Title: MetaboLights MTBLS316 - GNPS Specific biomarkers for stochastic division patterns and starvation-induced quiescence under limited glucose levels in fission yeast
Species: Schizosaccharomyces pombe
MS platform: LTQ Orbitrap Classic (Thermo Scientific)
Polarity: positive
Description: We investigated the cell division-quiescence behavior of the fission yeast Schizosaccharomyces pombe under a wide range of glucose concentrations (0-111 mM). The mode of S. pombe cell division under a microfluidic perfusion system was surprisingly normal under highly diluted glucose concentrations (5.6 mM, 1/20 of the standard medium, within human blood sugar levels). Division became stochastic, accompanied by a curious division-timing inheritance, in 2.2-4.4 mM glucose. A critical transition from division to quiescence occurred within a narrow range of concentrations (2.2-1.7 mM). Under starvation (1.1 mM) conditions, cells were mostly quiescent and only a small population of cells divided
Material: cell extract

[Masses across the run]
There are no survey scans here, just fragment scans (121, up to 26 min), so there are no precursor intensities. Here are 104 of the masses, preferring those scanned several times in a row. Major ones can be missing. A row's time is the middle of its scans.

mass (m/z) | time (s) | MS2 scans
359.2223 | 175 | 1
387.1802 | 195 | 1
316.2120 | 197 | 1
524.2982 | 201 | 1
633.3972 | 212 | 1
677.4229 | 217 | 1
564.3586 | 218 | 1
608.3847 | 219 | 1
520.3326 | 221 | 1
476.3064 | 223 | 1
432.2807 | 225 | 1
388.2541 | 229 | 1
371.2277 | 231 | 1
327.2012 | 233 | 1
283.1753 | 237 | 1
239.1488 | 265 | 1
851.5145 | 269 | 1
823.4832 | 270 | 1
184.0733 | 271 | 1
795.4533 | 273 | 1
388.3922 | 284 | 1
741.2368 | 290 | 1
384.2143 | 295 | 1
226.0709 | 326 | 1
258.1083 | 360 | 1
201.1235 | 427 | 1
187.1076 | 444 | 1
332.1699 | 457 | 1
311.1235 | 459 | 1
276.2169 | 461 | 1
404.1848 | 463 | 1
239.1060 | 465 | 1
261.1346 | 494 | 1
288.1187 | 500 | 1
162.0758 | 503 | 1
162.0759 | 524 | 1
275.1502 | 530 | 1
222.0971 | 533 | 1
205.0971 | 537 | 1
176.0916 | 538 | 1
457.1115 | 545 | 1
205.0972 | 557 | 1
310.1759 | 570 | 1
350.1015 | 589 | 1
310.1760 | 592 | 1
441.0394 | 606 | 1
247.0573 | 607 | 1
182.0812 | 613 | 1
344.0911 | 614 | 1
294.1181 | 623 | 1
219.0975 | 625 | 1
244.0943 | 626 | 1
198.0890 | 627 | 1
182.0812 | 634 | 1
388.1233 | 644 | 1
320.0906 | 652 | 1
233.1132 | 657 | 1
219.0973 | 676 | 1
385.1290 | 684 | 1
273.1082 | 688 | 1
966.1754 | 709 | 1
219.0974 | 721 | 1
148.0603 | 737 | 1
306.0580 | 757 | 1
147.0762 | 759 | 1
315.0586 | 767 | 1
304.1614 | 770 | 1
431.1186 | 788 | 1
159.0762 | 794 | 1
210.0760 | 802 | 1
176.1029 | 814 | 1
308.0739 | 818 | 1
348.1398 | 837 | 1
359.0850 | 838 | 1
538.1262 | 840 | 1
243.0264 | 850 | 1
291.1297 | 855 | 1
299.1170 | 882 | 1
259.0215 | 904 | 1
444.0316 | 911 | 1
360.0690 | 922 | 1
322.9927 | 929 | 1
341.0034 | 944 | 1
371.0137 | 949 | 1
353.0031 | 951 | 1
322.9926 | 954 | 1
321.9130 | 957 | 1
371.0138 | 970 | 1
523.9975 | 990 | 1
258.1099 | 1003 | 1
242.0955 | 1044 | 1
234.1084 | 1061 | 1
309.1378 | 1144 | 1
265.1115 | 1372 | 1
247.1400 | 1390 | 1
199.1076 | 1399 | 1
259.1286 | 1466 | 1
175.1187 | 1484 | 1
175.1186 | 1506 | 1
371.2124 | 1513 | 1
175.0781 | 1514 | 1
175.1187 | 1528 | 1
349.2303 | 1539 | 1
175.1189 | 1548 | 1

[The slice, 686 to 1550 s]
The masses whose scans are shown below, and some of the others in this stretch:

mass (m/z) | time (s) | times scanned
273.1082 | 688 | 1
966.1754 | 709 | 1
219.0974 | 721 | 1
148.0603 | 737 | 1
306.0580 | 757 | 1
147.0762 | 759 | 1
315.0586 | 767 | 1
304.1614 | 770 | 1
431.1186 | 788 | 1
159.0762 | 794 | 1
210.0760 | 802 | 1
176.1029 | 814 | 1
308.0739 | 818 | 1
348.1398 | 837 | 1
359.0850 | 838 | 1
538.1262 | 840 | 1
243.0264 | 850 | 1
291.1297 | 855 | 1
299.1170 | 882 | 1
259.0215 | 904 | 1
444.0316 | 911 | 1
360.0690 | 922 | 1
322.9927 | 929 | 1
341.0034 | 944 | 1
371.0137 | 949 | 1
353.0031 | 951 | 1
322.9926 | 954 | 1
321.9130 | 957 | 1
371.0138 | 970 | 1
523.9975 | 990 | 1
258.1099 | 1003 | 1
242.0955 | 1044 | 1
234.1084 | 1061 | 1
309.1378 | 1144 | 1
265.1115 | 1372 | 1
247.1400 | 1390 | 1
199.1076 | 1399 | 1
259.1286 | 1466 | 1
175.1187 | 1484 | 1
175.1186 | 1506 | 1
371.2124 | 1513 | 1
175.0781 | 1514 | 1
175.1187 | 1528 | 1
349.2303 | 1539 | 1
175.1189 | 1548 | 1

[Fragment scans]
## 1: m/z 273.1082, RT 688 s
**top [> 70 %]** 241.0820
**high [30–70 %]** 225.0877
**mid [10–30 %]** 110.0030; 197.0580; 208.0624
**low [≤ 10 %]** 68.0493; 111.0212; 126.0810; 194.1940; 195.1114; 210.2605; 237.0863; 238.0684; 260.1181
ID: Mass differences fit CH4O to 241.0820. No formula scored well. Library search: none.

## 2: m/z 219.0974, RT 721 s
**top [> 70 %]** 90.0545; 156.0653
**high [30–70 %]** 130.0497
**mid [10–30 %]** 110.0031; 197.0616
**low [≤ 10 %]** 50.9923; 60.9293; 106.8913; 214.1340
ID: [M+H]+ of C8H14N2O5; a weak lead is CC(NC(=O)CCC(N)C(=O)O)C(=O)O or something close to it. Likely class: Carboxylic acids and derivatives.
Ranked candidates for C8H14N2O5 [M+H]+: CC(NC(=O)CCC(N)C(=O)O)C(=O)O, p=0.37; none of these, p=0.63
Peaks: 156.0653 C7H10NO3+; 130.0497 C5H8NO3+; 90.0545 C3H8NO2+

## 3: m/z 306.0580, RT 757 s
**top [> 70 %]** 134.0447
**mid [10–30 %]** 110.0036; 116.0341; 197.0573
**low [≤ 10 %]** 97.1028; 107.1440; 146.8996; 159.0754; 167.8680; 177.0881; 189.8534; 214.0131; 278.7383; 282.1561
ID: Small ions: 159.0754 C6H11N2O3+, 116.0341 C4H6NO3+. Candidate ion formulas, none certain: C12H11F3NO5+ 0.15. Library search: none.

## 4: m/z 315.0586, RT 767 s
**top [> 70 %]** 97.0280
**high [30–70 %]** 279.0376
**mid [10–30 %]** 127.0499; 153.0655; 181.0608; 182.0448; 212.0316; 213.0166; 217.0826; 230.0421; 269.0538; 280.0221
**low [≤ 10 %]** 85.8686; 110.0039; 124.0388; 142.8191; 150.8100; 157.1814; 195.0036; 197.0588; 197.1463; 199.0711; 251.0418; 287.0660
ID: Likely formula C8H15N2O9P ([M+H]+, ion C8H16N2O9P+).
Ranked candidates for C8H15N2O9P [M+H]+: Phosphoribosyl-N-formylglycineamide, O=CNCC(=O)NC1OC(COP(=O)(O)O)C(O)C1O, p=0.45; O=CNCC(=O)NC1OCC(O)C(O)C1OP(=O)(O)O, p=0.04; none of these, p=0.51
Peaks: 280.0221 C8H11NO8P+; 279.0376 C8H12N2O7P+; 269.0538 C7H14N2O7P+; 251.0418 C7H12N2O6P+; 230.0421 C5H13NO7P+; 212.0316 C5H11NO6P+; 199.0711 C6H16O5P+; 181.0608 C6H14O4P+; 153.0655 C7H9N2O2+; 127.0499 C5H7N2O2+; 124.0388 C6H6NO2+; 97.0280 C5H5O2+

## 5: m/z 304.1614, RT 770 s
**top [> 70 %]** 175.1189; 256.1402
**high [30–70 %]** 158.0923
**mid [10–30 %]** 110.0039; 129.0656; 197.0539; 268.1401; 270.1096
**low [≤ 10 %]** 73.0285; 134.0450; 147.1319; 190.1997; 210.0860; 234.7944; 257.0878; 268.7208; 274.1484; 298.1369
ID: Likely formula C11H21N5O5 ([M+H]+, ion C11H22N5O5+).
Peaks: 274.1484 C10H20N5O4+; 268.1401 C11H18N5O3+; 256.1402 C10H18N5O3+; 210.0860 C9H12N3O3+; 175.1189 C6H15N4O2+; 158.0923 C6H12N3O2+; 129.0656 C5H9N2O2+; 73.0285 C3H5O2+

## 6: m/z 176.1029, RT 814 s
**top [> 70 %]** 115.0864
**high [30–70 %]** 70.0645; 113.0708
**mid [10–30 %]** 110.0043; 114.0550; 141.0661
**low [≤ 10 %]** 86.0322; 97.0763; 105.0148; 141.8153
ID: [M+H]+ of C6H13N3O3, probably Citrulline, NC(=O)NCCCC(N)C(=O)O. Likely class: Carboxylic acids and derivatives.
Ranked candidates for C6H13N3O3 [M+H]+: Citrulline, NC(=O)NCCCC(N)C(=O)O, p=0.86; none of these, p=0.14
Peaks: 141.0661 C6H9N2O2+; 115.0864 C5H11N2O+; 114.0550 C5H8NO2+; 113.0708 C5H9N2O+; 97.0763 C5H9N2+; 70.0645 C4H8N+

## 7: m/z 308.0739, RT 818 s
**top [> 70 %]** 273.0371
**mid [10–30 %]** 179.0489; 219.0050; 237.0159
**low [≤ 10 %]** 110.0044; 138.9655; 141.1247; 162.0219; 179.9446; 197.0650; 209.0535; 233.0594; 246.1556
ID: Likely metal adduct ion.

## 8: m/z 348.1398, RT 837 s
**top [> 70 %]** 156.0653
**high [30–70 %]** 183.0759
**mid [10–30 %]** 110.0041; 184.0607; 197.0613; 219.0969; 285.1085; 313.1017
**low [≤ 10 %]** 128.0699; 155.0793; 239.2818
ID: Likely formula C13H21N3O8 ([M+H]+, ion C13H22N3O8+).
Peaks: 313.1017 C13H17N2O7+; 285.1085 C12H17N2O6+; 219.0969 C8H15N2O5+; 184.0607 C8H10NO4+; 183.0759 C8H11N2O3+; 156.0653 C7H10NO3+; 128.0699 C6H10NO2+

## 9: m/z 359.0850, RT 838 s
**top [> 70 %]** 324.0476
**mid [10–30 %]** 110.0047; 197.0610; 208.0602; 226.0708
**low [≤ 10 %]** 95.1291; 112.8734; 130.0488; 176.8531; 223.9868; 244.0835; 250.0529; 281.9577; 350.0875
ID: Mass differences fit H2O + NH3 to 324.0476. Small ions: 130.0488 C5H8NO3+. No formula scored well. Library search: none.

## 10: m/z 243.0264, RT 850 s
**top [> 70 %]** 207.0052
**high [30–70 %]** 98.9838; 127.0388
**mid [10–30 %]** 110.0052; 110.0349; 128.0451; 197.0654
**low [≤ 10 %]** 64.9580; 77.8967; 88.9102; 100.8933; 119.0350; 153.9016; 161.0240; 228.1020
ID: Mass differences fit 2 H2O to 207.0052. Candidate ion formulas, none certain: C6H12O8P+ 0.25; C8H8ClN4O3+ 0.19. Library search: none.

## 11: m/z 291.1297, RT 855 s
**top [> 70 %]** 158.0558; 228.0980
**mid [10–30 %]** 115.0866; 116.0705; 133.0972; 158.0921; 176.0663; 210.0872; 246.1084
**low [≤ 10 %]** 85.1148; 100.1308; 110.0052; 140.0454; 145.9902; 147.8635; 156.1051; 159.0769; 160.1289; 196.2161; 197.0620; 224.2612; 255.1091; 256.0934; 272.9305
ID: [M+H]+ of C10H18N4O6, probably Argininosuccinic acid, N=C(NCCCC(N)C(=O)O)NC(CC(=O)O)C(=O)O. Likely class: Carboxylic acids and derivatives.
Ranked candidates for C10H18N4O6 [M+H]+: Argininosuccinic acid, N=C(NCCCC(N)C(=O)O)NC(CC(=O)O)C(=O)O, p=0.72; none of these, p=0.28
Peaks: 256.0934 C10H14N3O5+; 255.1091 C10H15N4O4+; 246.1084 C9H16N3O5+; 228.0980 C9H14N3O4+; 210.0872 C9H12N3O3+; 176.0663 C5H10N3O4+ (*NC(=N)NC(CC(=O)O)C(=O)O); 159.0769 C6H11N2O3+; 158.0921 C6H12N3O2+ (*C(=N)NCCCC(N)C(=O)O); 158.0558 C5H8N3O3+; 140.0454 C5H6N3O2+; 133.0972 C5H13N2O2+ (*NCCCC(N)C(=O)O); 116.0705 C5H10NO2+ (*CCCC(N)C(=O)O); 115.0866 C5H11N2O+

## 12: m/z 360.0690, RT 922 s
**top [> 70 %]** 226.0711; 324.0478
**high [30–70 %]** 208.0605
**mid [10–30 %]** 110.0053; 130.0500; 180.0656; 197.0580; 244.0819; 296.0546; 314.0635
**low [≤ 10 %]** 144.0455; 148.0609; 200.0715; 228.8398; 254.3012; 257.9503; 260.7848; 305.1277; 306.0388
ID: Mass differences fit 2 H2O to 324.0478, CH2O2 to 314.0635, CH2O2 + H2O to 296.0546. Small ions: 130.0500 C5H8NO3+. No formula scored well. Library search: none.

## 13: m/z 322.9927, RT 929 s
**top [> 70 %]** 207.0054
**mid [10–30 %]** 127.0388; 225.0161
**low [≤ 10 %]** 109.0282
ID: Mass differences fit H3PO4 to 225.0161. No formula scored well. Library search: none.

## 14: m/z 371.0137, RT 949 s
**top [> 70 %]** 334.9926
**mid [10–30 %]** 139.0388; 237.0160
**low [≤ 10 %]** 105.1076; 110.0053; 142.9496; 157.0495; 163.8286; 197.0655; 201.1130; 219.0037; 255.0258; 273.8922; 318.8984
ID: Mass differences fit 2 H2O to 334.9926. Small ions: 139.0388 C7H7O3+. No formula scored well. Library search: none.

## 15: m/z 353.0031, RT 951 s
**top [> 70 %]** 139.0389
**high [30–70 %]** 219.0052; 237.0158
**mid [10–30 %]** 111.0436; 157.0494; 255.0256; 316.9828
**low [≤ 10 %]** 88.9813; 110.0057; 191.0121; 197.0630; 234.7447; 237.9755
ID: Ion formula probably C7H15O12P2+.
Peaks: 316.9828 C7H11O10P2+; 255.0256 C7H12O8P+; 157.0494 C7H9O4+; 139.0389 C7H7O3+; 111.0436 C6H7O2+

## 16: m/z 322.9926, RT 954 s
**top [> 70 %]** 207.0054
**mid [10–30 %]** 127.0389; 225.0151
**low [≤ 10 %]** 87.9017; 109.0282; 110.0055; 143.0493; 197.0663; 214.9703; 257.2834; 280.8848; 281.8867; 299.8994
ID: Mass differences fit H3PO4 to 225.0151. No formula scored well. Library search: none.

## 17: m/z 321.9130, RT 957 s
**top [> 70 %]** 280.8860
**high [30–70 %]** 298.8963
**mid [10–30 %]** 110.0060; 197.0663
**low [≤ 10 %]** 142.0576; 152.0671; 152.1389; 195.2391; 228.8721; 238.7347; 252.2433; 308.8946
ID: Likely inorganic or metal-containing ion.

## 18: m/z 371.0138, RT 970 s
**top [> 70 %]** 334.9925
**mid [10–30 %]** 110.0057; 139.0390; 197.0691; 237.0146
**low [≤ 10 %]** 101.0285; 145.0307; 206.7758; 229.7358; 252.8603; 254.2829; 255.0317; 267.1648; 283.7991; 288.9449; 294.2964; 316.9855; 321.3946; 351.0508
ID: Mass differences fit 2 H2O to 334.9925. Small ions: 139.0390 C7H7O3+. Candidate ion formulas, none certain: C17H11N2O4S2+ 0.18. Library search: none.

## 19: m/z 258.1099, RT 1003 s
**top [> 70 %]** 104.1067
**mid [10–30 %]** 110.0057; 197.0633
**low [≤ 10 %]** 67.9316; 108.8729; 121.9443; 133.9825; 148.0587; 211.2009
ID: Ion formula probably C8H21NO6P+. Likely class: Glycerophospholipids.
Peaks: 104.1067 C5H14NO+

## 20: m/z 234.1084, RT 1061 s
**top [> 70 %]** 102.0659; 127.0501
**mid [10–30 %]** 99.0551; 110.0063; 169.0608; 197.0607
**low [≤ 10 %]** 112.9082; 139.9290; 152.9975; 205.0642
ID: Likely formula C8H15N3O5 ([M+H]+, ion C8H16N3O5+).
Peaks: 169.0608 C7H9N2O3+; 127.0501 C5H7N2O2+; 102.0659 C3H8N3O+; 99.0551 C4H7N2O+

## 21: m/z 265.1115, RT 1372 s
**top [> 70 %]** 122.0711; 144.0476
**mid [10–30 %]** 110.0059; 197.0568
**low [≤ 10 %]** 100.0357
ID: Ion formula probably C12H17N4OS+. Likely class: Diazines.
Peaks: 144.0476 C6H10NOS+; 122.0711 C6H8N3+; 110.0059 C5H4NS+

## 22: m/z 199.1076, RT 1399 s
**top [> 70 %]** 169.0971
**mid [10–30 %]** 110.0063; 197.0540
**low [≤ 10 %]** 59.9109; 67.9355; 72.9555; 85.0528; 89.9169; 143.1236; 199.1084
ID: Ion formula probably C9H15N2O3+.
Peaks: 199.1084 C9H15N2O3+ (precursor); 169.0971 C8H13N2O2+

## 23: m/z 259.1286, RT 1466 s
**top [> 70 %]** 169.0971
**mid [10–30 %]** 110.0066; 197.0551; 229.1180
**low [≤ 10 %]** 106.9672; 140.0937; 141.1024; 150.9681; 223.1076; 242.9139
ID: Ion formula probably C11H19N2O5+.
Peaks: 229.1180 C10H17N2O4+; 223.1076 C11H15N2O3+; 169.0971 C8H13N2O2+; 141.1024 C7H13N2O+

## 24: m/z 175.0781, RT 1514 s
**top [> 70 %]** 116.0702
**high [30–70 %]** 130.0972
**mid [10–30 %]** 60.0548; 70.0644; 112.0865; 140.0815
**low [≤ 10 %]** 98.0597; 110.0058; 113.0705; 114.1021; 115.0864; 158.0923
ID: Small ions: 115.0864 C5H11N2O+. No formula scored well. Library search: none.

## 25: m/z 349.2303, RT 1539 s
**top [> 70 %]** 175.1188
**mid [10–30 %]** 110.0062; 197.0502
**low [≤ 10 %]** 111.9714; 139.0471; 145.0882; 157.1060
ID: Ion formula probably C12H29N8O4+. Another ion of the same compound would help confirm this.
Peaks: 175.1188 C6H15N4O2+

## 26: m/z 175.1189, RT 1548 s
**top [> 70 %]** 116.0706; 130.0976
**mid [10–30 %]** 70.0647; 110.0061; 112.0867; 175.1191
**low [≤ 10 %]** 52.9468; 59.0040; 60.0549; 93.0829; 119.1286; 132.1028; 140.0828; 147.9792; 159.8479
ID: [M+H]+ of C6H14N4O2; best candidate, uncertain: Arginine, NC(N)=NCCCC(N)C(=O)O.
Ranked candidates for C6H14N4O2 [M+H]+: Arginine, NC(N)=NCCCC(N)C(=O)O, p=0.57; [1-amino-4-(diaminomethylideneamino)butyl] formate, NC(N)=NCCCC(N)OC=O, p=0.04; 3-amino-5-(diaminomethylideneamino)pentanoic acid, N=C(N)NCCC(N)CC(=O)O, p=0.03; none of these, p=0.36
Peaks: 175.1191 C6H15N4O2+ (precursor); 130.0976 C5H12N3O+; 119.1286 C4H15N4+; 116.0706 C5H10NO2+; 112.0867 C5H10N3+; 70.0647 C4H8N+

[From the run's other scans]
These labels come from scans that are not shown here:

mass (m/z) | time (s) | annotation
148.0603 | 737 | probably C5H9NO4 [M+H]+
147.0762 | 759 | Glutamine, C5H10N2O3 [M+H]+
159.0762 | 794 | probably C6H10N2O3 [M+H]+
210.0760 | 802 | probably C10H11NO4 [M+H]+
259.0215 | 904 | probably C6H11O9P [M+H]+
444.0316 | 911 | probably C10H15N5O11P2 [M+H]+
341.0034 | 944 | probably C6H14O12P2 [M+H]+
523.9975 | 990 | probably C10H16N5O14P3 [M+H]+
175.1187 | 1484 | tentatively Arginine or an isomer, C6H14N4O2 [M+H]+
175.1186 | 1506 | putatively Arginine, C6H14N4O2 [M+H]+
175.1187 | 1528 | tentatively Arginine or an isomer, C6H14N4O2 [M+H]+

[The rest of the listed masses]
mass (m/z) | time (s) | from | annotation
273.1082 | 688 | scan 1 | not assigned
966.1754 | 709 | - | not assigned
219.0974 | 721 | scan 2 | tentatively CC(NC(=O)CCC(N)C(=O)O)C(=O)O or an isomer, C8H14N2O5 [M+H]+
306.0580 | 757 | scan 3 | not assigned
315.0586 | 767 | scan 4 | probably C8H15N2O9P [M+H]+
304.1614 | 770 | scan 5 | probably C11H21N5O5 [M+H]+
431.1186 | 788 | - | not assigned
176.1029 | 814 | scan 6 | likely Citrulline, C6H13N3O3 [M+H]+
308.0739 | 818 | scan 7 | probably a metal adduct ion
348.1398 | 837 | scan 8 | probably C13H21N3O8 [M+H]+
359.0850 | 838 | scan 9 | not assigned
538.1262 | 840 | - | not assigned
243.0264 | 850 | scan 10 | not assigned
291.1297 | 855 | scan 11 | likely Argininosuccinic acid, C10H18N4O6 [M+H]+
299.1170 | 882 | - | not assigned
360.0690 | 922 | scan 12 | not assigned
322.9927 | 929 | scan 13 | not assigned
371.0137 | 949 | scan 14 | not assigned
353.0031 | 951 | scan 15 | tentatively C7H15O12P2+
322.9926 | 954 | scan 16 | not assigned
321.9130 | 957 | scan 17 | probably an inorganic or metal-containing ion
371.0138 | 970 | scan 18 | not assigned
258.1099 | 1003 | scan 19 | tentatively C8H21NO6P+
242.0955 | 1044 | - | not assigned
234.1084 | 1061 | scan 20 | probably C8H15N3O5 [M+H]+
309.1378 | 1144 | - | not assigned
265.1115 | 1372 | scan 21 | tentatively C12H17N4OS+
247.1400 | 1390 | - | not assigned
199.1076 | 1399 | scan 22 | tentatively C9H15N2O3+
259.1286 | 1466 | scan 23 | tentatively C11H19N2O5+
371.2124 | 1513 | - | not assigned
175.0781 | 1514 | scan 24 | not assigned
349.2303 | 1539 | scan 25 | tentatively C12H29N8O4+
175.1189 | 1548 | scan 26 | tentatively Arginine, C6H14N4O2 [M+H]+